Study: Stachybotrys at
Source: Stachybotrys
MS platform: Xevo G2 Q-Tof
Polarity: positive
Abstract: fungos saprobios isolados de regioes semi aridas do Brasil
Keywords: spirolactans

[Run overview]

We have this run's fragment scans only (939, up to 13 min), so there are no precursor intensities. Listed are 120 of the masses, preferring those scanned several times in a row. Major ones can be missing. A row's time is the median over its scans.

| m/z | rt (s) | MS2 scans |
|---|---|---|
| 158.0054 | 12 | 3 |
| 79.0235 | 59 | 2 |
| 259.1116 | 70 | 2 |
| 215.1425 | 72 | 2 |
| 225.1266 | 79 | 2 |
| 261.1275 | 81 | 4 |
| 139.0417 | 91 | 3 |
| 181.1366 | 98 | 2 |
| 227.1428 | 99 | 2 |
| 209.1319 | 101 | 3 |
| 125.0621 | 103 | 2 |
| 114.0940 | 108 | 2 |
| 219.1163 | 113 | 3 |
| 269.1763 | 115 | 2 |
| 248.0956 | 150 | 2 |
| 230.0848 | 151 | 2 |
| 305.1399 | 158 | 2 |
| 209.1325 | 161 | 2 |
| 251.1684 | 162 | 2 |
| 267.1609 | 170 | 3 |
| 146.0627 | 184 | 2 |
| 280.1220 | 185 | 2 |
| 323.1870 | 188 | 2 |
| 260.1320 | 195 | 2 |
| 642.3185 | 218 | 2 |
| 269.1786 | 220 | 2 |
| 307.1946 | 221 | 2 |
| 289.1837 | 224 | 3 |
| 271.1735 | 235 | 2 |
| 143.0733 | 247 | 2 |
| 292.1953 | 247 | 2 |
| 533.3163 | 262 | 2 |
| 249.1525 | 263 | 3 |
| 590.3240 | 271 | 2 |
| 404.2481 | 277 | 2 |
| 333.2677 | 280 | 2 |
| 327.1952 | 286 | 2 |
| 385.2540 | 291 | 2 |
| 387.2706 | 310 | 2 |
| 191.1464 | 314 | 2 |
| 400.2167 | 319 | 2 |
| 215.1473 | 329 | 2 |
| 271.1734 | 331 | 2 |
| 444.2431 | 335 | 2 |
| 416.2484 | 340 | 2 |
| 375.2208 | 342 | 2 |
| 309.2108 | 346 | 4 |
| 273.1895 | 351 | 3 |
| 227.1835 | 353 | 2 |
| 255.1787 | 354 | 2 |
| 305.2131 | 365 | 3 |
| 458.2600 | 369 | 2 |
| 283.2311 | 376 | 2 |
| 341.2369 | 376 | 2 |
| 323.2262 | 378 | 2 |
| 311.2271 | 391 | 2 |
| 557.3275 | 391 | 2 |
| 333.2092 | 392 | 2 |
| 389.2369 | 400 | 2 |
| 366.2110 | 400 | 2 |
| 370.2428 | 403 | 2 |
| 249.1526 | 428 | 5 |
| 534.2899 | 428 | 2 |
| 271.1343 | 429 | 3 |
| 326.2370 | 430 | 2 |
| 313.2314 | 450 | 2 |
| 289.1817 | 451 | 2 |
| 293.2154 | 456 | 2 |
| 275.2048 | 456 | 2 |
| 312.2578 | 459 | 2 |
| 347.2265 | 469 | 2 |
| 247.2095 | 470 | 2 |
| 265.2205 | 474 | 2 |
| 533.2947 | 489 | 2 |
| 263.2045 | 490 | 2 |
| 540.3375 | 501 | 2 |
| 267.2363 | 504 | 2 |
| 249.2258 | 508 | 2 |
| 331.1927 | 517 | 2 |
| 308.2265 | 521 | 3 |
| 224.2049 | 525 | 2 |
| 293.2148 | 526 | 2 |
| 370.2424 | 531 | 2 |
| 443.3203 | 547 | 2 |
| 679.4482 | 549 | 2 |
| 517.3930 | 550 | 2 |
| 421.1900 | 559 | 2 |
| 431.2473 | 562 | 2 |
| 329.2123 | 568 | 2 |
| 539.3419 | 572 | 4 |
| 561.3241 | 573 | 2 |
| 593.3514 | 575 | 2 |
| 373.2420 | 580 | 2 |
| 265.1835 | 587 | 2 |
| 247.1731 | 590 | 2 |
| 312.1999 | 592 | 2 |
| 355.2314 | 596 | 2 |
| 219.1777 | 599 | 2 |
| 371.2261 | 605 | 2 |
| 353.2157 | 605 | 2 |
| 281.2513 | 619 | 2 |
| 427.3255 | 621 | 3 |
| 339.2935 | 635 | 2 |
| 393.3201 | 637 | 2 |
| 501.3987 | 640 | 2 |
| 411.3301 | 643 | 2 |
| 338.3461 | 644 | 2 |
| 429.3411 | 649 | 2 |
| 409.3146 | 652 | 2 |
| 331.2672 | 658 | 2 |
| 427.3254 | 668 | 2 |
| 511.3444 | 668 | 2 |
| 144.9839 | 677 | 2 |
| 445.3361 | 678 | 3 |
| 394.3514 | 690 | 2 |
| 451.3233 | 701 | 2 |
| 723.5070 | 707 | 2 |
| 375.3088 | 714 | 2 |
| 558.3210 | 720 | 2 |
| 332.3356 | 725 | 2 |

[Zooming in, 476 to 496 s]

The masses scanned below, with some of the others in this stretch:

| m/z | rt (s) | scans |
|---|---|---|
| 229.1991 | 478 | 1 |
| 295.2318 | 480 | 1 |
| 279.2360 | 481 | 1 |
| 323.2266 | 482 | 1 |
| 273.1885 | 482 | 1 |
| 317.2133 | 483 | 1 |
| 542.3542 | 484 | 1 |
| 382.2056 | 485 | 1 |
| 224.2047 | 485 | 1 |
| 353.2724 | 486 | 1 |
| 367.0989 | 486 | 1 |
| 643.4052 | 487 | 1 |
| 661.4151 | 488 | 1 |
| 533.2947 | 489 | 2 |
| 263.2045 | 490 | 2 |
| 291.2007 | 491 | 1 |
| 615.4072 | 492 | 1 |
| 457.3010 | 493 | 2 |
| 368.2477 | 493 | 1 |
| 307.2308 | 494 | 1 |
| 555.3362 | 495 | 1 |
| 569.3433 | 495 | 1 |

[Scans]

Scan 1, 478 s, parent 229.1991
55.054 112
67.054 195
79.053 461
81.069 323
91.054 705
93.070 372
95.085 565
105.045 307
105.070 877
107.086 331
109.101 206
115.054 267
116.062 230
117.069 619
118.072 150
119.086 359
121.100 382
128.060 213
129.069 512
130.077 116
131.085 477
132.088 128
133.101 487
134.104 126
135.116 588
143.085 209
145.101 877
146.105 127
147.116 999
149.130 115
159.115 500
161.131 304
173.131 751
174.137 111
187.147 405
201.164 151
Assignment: The ion is C17H25+.
Peaks:
55.054 C4H7+
67.054 C5H7+
79.053 C6H7+
81.069 C6H9+
91.054 C7H7+
93.070 C7H9+
95.085 C7H11+
105.070 C8H9+
107.086 C8H11+
109.101 C8H13+
115.054 C9H7+
116.062 C9H8+•
117.069 C9H9+
119.086 C9H11+
121.100 C9H13+
129.069 C10H9+
130.077 C10H10+•
131.085 C10H11+ (loss of C7H14)
133.101 C10H13+ (loss of C7H12)
135.116 C10H15+ (loss of C7H10)
143.085 C11H11+ (loss of C6H14)
145.101 C11H13+ (loss of C6H12)
147.116 C11H15+ (loss of C6H10)
161.131 C12H17+ (loss of C5H8)
173.131 C13H17+ (loss of C4H8)
187.147 C14H19+ (loss of C3H6)
201.164 C15H21+ (loss of C2H4)

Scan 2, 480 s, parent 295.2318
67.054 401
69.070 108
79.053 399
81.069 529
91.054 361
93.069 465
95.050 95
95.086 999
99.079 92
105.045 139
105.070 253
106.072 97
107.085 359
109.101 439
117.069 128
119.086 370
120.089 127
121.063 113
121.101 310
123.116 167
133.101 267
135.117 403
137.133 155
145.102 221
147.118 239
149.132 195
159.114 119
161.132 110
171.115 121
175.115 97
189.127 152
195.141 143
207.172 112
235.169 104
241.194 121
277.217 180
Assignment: The ion is C18H31O3+.
Peaks:
67.054 C5H7+
69.070 C5H9+
79.053 C6H7+
81.069 C6H9+
91.054 C7H7+
93.069 C7H9+
95.050 C6H7O+
95.086 C7H11+
105.070 C8H9+
107.085 C8H11+
109.101 C8H13+
117.069 C9H9+
119.086 C9H11+
121.101 C9H13+
123.116 C9H15+
133.101 C10H13+
135.117 C10H15+
137.133 C10H17+
145.102 C11H13+
149.132 C11H17+
161.132 C12H17+
235.169 C15H23O2+ (loss of C3H8O)
241.194 C18H25+ (loss of 3 H2O)
277.217 C18H29O2+ (loss of H2O)

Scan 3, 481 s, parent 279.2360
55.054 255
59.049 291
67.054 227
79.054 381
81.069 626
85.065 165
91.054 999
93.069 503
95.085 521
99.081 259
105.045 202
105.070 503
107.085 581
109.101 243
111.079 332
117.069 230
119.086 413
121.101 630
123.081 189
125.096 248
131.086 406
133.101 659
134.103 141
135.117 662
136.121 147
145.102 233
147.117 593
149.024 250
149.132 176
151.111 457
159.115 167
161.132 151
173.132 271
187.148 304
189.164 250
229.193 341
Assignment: Ion formula probably C18H31O2+.
Peaks:
55.054 C4H7+
59.049 C3H7O+
67.054 C5H7+
79.054 C6H7+
81.069 C6H9+
85.065 C5H9O+
91.054 C7H7+
93.069 C7H9+
95.085 C7H11+
99.081 C6H11O+
105.070 C8H9+
107.085 C8H11+
109.101 C8H13+
111.079 C7H11O+
117.069 C9H9+
119.086 C9H11+
121.101 C9H13+
123.081 C8H11O+
125.096 C8H13O+
131.086 C10H11+
133.101 C10H13+
135.117 C10H15+
145.102 C11H13+
147.117 C11H15+
149.132 C11H17+
151.111 C10H15O+
161.132 C12H17+
189.164 C14H21+ (loss of C4H10O2)
229.193 C17H25+

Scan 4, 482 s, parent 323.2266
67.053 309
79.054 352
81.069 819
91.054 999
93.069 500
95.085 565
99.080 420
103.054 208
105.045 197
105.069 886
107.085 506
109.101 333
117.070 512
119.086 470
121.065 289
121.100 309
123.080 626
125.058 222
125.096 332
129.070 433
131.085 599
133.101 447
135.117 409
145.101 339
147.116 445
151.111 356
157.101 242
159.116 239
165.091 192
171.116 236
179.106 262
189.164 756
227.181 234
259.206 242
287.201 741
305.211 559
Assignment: Ion formula probably C19H31O4+.
Peaks:
67.053 C5H7+
79.054 C6H7+
81.069 C6H9+
91.054 C7H7+
93.069 C7H9+
95.085 C7H11+
99.080 C6H11O+
103.054 C8H7+
105.069 C8H9+
107.085 C8H11+
109.101 C8H13+
117.070 C9H9+
119.086 C9H11+
121.065 C8H9O+
121.100 C9H13+
123.080 C8H11O+
125.058 C7H9O2+
125.096 C8H13O+
129.070 C10H9+
131.085 C10H11+
133.101 C10H13+
135.117 C10H15+
145.101 C11H13+
147.116 C11H15+
151.111 C10H15O+
157.101 C12H13+
159.116 C12H15+
165.091 C10H13O2+
171.116 C13H15+
179.106 C11H15O2+
189.164 C14H21+
259.206 C18H27O+ (loss of CH2O2 + H2O)
287.201 C19H27O2+ (loss of 2 H2O)
305.211 C19H29O3+ (loss of H2O)

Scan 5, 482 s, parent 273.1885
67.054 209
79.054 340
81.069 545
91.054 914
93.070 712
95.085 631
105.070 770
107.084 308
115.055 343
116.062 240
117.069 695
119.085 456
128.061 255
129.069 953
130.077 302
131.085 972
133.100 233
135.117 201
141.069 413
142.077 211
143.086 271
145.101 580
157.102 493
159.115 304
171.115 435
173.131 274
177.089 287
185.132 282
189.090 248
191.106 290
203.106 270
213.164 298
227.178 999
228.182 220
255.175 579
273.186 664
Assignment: The ion is C18H25O2+.
Peaks:
67.054 C5H7+
79.054 C6H7+
81.069 C6H9+
91.054 C7H7+
93.070 C7H9+
95.085 C7H11+
105.070 C8H9+
115.055 C9H7+
116.062 C9H8+•
117.069 C9H9+
119.085 C9H11+
128.061 C10H8+•
129.069 C10H9+
130.077 C10H10+•
131.085 C10H11+
133.100 C10H13+
135.117 C10H15+
141.069 C11H9+
142.077 C11H10+•
143.086 C11H11+
145.101 C11H13+
157.102 C12H13+
171.115 C13H15+
185.132 C14H17+ (loss of C4H8O2)
189.090 C12H13O2+ (loss of C6H12)
191.106 C12H15O2+ (loss of C6H10)
203.106 C13H15O2+ (loss of C5H10)
213.164 C16H21+ (loss of C2H4O2)
227.178 C17H23+ (loss of CH2O2)
255.175 C18H23O+ (loss of H2O)
273.186 C18H25O2+ precursor

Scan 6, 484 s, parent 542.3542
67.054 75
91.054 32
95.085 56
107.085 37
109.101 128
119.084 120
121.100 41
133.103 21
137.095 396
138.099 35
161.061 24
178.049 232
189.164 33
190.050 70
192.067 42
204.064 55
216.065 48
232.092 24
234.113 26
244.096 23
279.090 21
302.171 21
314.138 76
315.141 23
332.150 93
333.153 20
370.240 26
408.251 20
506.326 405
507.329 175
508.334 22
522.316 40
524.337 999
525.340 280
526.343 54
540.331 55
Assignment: The ion is C32H48NO6+.
Peaks:
67.054 C5H7+
95.085 C7H11+
109.101 C8H13+
119.084 C9H11+
121.100 C9H13+
137.095 C9H13O+
178.049 C9H8NO3+
190.050 C10H8NO3+
204.064 C11H10NO3+
216.065 C12H10NO3+
314.138 C18H20NO4+
332.150 C18H22NO5+
506.326 C32H44NO4+ (loss of 2 H2O)
524.337 C32H46NO5+ (loss of H2O)

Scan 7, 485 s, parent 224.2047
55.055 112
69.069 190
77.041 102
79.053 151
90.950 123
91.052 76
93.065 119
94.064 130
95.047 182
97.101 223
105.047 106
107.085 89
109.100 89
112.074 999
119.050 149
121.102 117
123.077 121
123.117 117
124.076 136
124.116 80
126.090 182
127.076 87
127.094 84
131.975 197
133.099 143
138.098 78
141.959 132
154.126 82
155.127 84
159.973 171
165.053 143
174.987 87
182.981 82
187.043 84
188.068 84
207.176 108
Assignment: The ion is C14H26NO+. This scan alone may not settle the call. Much of the strong signal is not assigned to this ion.

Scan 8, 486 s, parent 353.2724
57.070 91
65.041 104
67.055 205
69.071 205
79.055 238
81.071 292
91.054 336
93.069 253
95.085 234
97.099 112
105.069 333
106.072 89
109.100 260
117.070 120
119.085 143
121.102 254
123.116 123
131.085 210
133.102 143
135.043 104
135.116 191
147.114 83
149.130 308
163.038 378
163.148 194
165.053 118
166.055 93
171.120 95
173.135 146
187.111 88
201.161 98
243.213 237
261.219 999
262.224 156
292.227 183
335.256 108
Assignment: Tentatively the lipid MG 18:3 (C21H36O4, [M+H]+).
Peaks:
57.070 C4H9+
67.055 C5H7+
79.055 C6H7+
81.071 C6H9+
91.054 C7H7+
93.069 C7H9+
95.085 C7H11+
105.069 C8H9+
109.100 C8H13+
117.070 C9H9+
119.085 C9H11+
123.116 C9H15+
131.085 C10H11+
133.102 C10H13+
135.116 C10H15+
163.148 C12H19+
165.053 C9H9O3+
187.111 C13H15O+
261.219 C18H29O+ (loss of C3H8O3)
335.256 C21H35O3+ (loss of H2O)

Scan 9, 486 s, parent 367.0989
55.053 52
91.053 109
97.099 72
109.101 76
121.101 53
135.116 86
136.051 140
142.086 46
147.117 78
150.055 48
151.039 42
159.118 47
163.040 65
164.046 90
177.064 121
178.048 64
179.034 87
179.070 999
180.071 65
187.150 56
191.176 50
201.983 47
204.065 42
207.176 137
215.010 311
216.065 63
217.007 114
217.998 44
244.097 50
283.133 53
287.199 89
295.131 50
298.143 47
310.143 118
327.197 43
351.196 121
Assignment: Ion formula probably C18H20ClO6+. This scan alone may not settle the call.
Peaks:
55.053 C4H7+
91.053 C7H7+
109.101 C8H13+
121.101 C9H13+
135.116 C10H15+
136.051 C8H8O2+•
147.117 C11H15+
151.039 C8H7O3+
179.034 C9H7O4+
179.070 C10H11O3+
215.010 C9H8ClO4+

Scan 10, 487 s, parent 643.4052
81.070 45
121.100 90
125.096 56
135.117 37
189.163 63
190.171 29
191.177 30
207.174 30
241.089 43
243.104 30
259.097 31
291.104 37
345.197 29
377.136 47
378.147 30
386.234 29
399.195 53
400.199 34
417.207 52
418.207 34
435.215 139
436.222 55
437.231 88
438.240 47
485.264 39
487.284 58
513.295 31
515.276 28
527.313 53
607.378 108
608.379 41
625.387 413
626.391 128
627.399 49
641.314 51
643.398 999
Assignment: Neutral losses: H2O to 625.387, 2 H2O to 607.378. Fragments with one fitting formula: 135.117 C10H15+, 125.096 C8H13O+, 121.100 C9H13+, 81.070 C6H9+. Formula candidates: C41H55O6+, score 0.21.

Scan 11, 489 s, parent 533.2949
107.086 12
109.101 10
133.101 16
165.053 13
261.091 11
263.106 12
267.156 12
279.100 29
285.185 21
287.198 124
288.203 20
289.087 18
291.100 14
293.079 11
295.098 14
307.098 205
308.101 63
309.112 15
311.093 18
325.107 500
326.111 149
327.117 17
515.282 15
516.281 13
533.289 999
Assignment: Ion formula probably C33H41O6+.
Peaks:
279.100 C18H15O3+
285.185 C19H25O2+
307.098 C19H15O4+
325.107 C19H17O5+
533.289 C33H41O6+ precursor

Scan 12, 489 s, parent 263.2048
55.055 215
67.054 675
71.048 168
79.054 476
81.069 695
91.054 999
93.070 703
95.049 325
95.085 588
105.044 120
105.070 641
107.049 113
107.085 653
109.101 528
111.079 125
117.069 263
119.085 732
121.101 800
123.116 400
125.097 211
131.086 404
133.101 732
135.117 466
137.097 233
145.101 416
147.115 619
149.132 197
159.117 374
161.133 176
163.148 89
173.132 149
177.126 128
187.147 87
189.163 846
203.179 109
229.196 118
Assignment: The ion is C17H27O2+.
Peaks:
55.055 C4H7+
67.054 C5H7+
71.048 C4H7O+
79.054 C6H7+
81.069 C6H9+
91.054 C7H7+
93.070 C7H9+
95.049 C6H7O+
95.085 C7H11+
105.070 C8H9+
107.049 C7H7O+
107.085 C8H11+
109.101 C8H13+
117.069 C9H9+
119.085 C9H11+
121.101 C9H13+
123.116 C9H15+
125.097 C8H13O+
131.086 C10H11+
133.101 C10H13+
135.117 C10H15+
137.097 C9H13O+
145.101 C11H13+
149.132 C11H17+
159.117 C12H15+
161.133 C12H17+
163.148 C12H19+
173.132 C13H17+ (loss of C4H10O2)
177.126 C12H17O+ (loss of C5H10O)
187.147 C14H19+ (loss of C3H8O2)
189.163 C14H21+ (loss of C3H6O2)
203.179 C15H23+ (loss of C2H4O2)

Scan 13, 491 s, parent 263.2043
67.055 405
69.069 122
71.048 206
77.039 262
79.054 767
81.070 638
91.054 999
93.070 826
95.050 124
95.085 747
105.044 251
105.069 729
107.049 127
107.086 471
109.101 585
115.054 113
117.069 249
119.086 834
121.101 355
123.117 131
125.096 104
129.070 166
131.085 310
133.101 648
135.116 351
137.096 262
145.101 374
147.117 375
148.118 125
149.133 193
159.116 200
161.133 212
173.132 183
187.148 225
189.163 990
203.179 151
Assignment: Tentatively the lipid FA 17:3;O (C17H28O3, [M+H-H2O]+).
Peaks:
67.055 C5H7+
69.069 C5H9+
71.048 C4H7O+
77.039 C6H5+
79.054 C6H7+
81.070 C6H9+
91.054 C7H7+
93.070 C7H9+
95.050 C6H7O+
95.085 C7H11+
105.069 C8H9+
107.049 C7H7O+
107.086 C8H11+
109.101 C8H13+
115.054 C9H7+
117.069 C9H9+
119.086 C9H11+
121.101 C9H13+
123.117 C9H15+
125.096 C8H13O+
129.070 C10H9+
131.085 C10H11+
133.101 C10H13+
135.116 C10H15+
137.096 C9H13O+
145.101 C11H13+
147.117 C11H15+
149.133 C11H17+
159.116 C12H15+
161.133 C12H17+
173.132 C13H17+ (loss of C4H10O2)
187.148 C14H19+ (loss of C3H8O2)
189.163 C14H21+ (loss of C3H6O2)
203.179 C15H23+ (loss of C2H4O2)

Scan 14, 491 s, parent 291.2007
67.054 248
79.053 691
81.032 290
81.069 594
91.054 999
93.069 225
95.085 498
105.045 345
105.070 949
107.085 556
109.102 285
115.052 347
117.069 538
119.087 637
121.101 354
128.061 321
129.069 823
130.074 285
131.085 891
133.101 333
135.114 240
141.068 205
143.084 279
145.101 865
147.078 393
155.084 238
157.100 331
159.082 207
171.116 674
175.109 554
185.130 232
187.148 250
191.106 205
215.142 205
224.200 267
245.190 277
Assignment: The ion is C18H27O3+.
Peaks:
67.054 C5H7+
79.053 C6H7+
81.069 C6H9+
91.054 C7H7+
93.069 C7H9+
95.085 C7H11+
105.070 C8H9+
107.085 C8H11+
109.102 C8H13+
117.069 C9H9+
121.101 C9H13+
128.061 C10H8+•
129.069 C10H9+
131.085 C10H11+
133.101 C10H13+
143.084 C11H11+
145.101 C11H13+
155.084 C12H11+
157.100 C12H13+
171.116 C13H15+
187.148 C14H19+
191.106 C12H15O2+
215.142 C15H19O+ (loss of C3H8O2)
245.190 C17H25O+ (loss of CH2O2)

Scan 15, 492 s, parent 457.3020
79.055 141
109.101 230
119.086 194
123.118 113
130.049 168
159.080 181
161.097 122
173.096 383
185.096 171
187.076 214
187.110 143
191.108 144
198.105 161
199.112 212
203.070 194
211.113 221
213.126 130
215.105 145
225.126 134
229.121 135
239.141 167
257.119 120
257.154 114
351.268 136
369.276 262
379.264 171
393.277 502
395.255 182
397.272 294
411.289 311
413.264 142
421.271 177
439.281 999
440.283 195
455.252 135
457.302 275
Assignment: The ion is C28H41O5+.
Peaks:
79.055 C6H7+
109.101 C8H13+
159.080 C11H11O+
161.097 C11H13O+
173.096 C12H13O+
185.096 C13H13O+
187.076 C12H11O2+
187.110 C13H15O+
198.105 C14H14O+•
199.112 C14H15O+
203.070 C12H11O3+
213.126 C15H17O+
215.105 C14H15O2+
225.126 C16H17O+
229.121 C15H17O2+
239.141 C17H19O+
257.154 C17H21O2+
351.268 C25H35O+
369.276 C25H37O2+ (loss of C3H4O3)
379.264 C26H35O2+ (loss of C2H6O3)
393.277 C27H37O2+ (loss of CH2O2 + H2O)
395.255 C26H35O3+ (loss of C2H6O2)
397.272 C26H37O3+ (loss of C2H4O2)
411.289 C27H39O3+ (loss of CH2O2)
421.271 C28H37O3+ (loss of 2 H2O)
439.281 C28H39O4+ (loss of H2O)

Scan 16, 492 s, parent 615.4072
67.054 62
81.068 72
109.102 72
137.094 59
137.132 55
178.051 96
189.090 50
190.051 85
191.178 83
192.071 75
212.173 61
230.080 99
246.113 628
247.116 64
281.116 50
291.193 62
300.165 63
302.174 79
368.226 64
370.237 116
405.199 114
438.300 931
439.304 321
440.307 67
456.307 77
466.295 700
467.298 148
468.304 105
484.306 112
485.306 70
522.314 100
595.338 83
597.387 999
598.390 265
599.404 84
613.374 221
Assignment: Fragments with one fitting formula: 137.132 C10H17+, 109.102 C8H13+, 67.054 C5H7+. Formula candidates: C35H55N2O7+, score 0.11.

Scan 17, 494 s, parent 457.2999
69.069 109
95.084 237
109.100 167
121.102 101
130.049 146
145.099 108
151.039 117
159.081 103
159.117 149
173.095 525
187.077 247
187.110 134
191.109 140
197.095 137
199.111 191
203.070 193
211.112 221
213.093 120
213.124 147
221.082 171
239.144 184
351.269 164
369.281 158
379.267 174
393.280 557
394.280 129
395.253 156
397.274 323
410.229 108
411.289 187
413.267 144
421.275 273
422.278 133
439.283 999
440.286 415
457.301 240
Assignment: The ion is C28H41O5+.
Peaks:
69.069 C5H9+
109.100 C8H13+
151.039 C8H7O3+
159.081 C11H11O+
159.117 C12H15+
173.095 C12H13O+
197.095 C14H13O+
199.111 C14H15O+
203.070 C12H11O3+
211.112 C15H15O+
221.082 C12H13O4+
239.144 C17H19O+
351.269 C25H35O+
393.280 C27H37O2+ (loss of CH2O2 + H2O)
397.274 C26H37O3+ (loss of C2H4O2)
411.289 C27H39O3+ (loss of CH2O2)
413.267 C26H37O4+ (loss of C2H4O)
421.275 C28H37O3+ (loss of 2 H2O)
439.283 C28H39O4+ (loss of H2O)

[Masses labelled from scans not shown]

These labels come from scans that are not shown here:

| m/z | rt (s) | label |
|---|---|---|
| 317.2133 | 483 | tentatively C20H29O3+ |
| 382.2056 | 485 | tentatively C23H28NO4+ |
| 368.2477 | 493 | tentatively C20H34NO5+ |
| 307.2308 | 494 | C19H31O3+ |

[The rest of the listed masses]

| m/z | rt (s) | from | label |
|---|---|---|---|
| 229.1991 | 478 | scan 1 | C17H25+ |
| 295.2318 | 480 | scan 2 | C18H31O3+ |
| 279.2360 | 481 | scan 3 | tentatively C18H31O2+ |
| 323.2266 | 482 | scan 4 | tentatively C19H31O4+ |
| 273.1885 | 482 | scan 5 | C18H25O2+ |
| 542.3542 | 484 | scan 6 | C32H48NO6+ |
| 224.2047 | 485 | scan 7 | probably C14H26NO+ (the spectrum may be mixed) |
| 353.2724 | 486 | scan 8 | tentatively MG 18:3, C21H36O4 [M+H]+ |
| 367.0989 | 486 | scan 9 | tentatively C18H20ClO6+ |
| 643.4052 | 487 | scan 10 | not assigned |
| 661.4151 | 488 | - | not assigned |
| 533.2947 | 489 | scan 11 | tentatively C33H41O6+ |
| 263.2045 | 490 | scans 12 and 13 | tentatively FA 17:3;O, C17H28O3 [M+H-H2O]+ |
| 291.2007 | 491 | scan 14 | C18H27O3+ |
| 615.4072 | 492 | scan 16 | not assigned |
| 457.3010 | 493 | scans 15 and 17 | C28H41O5+ |
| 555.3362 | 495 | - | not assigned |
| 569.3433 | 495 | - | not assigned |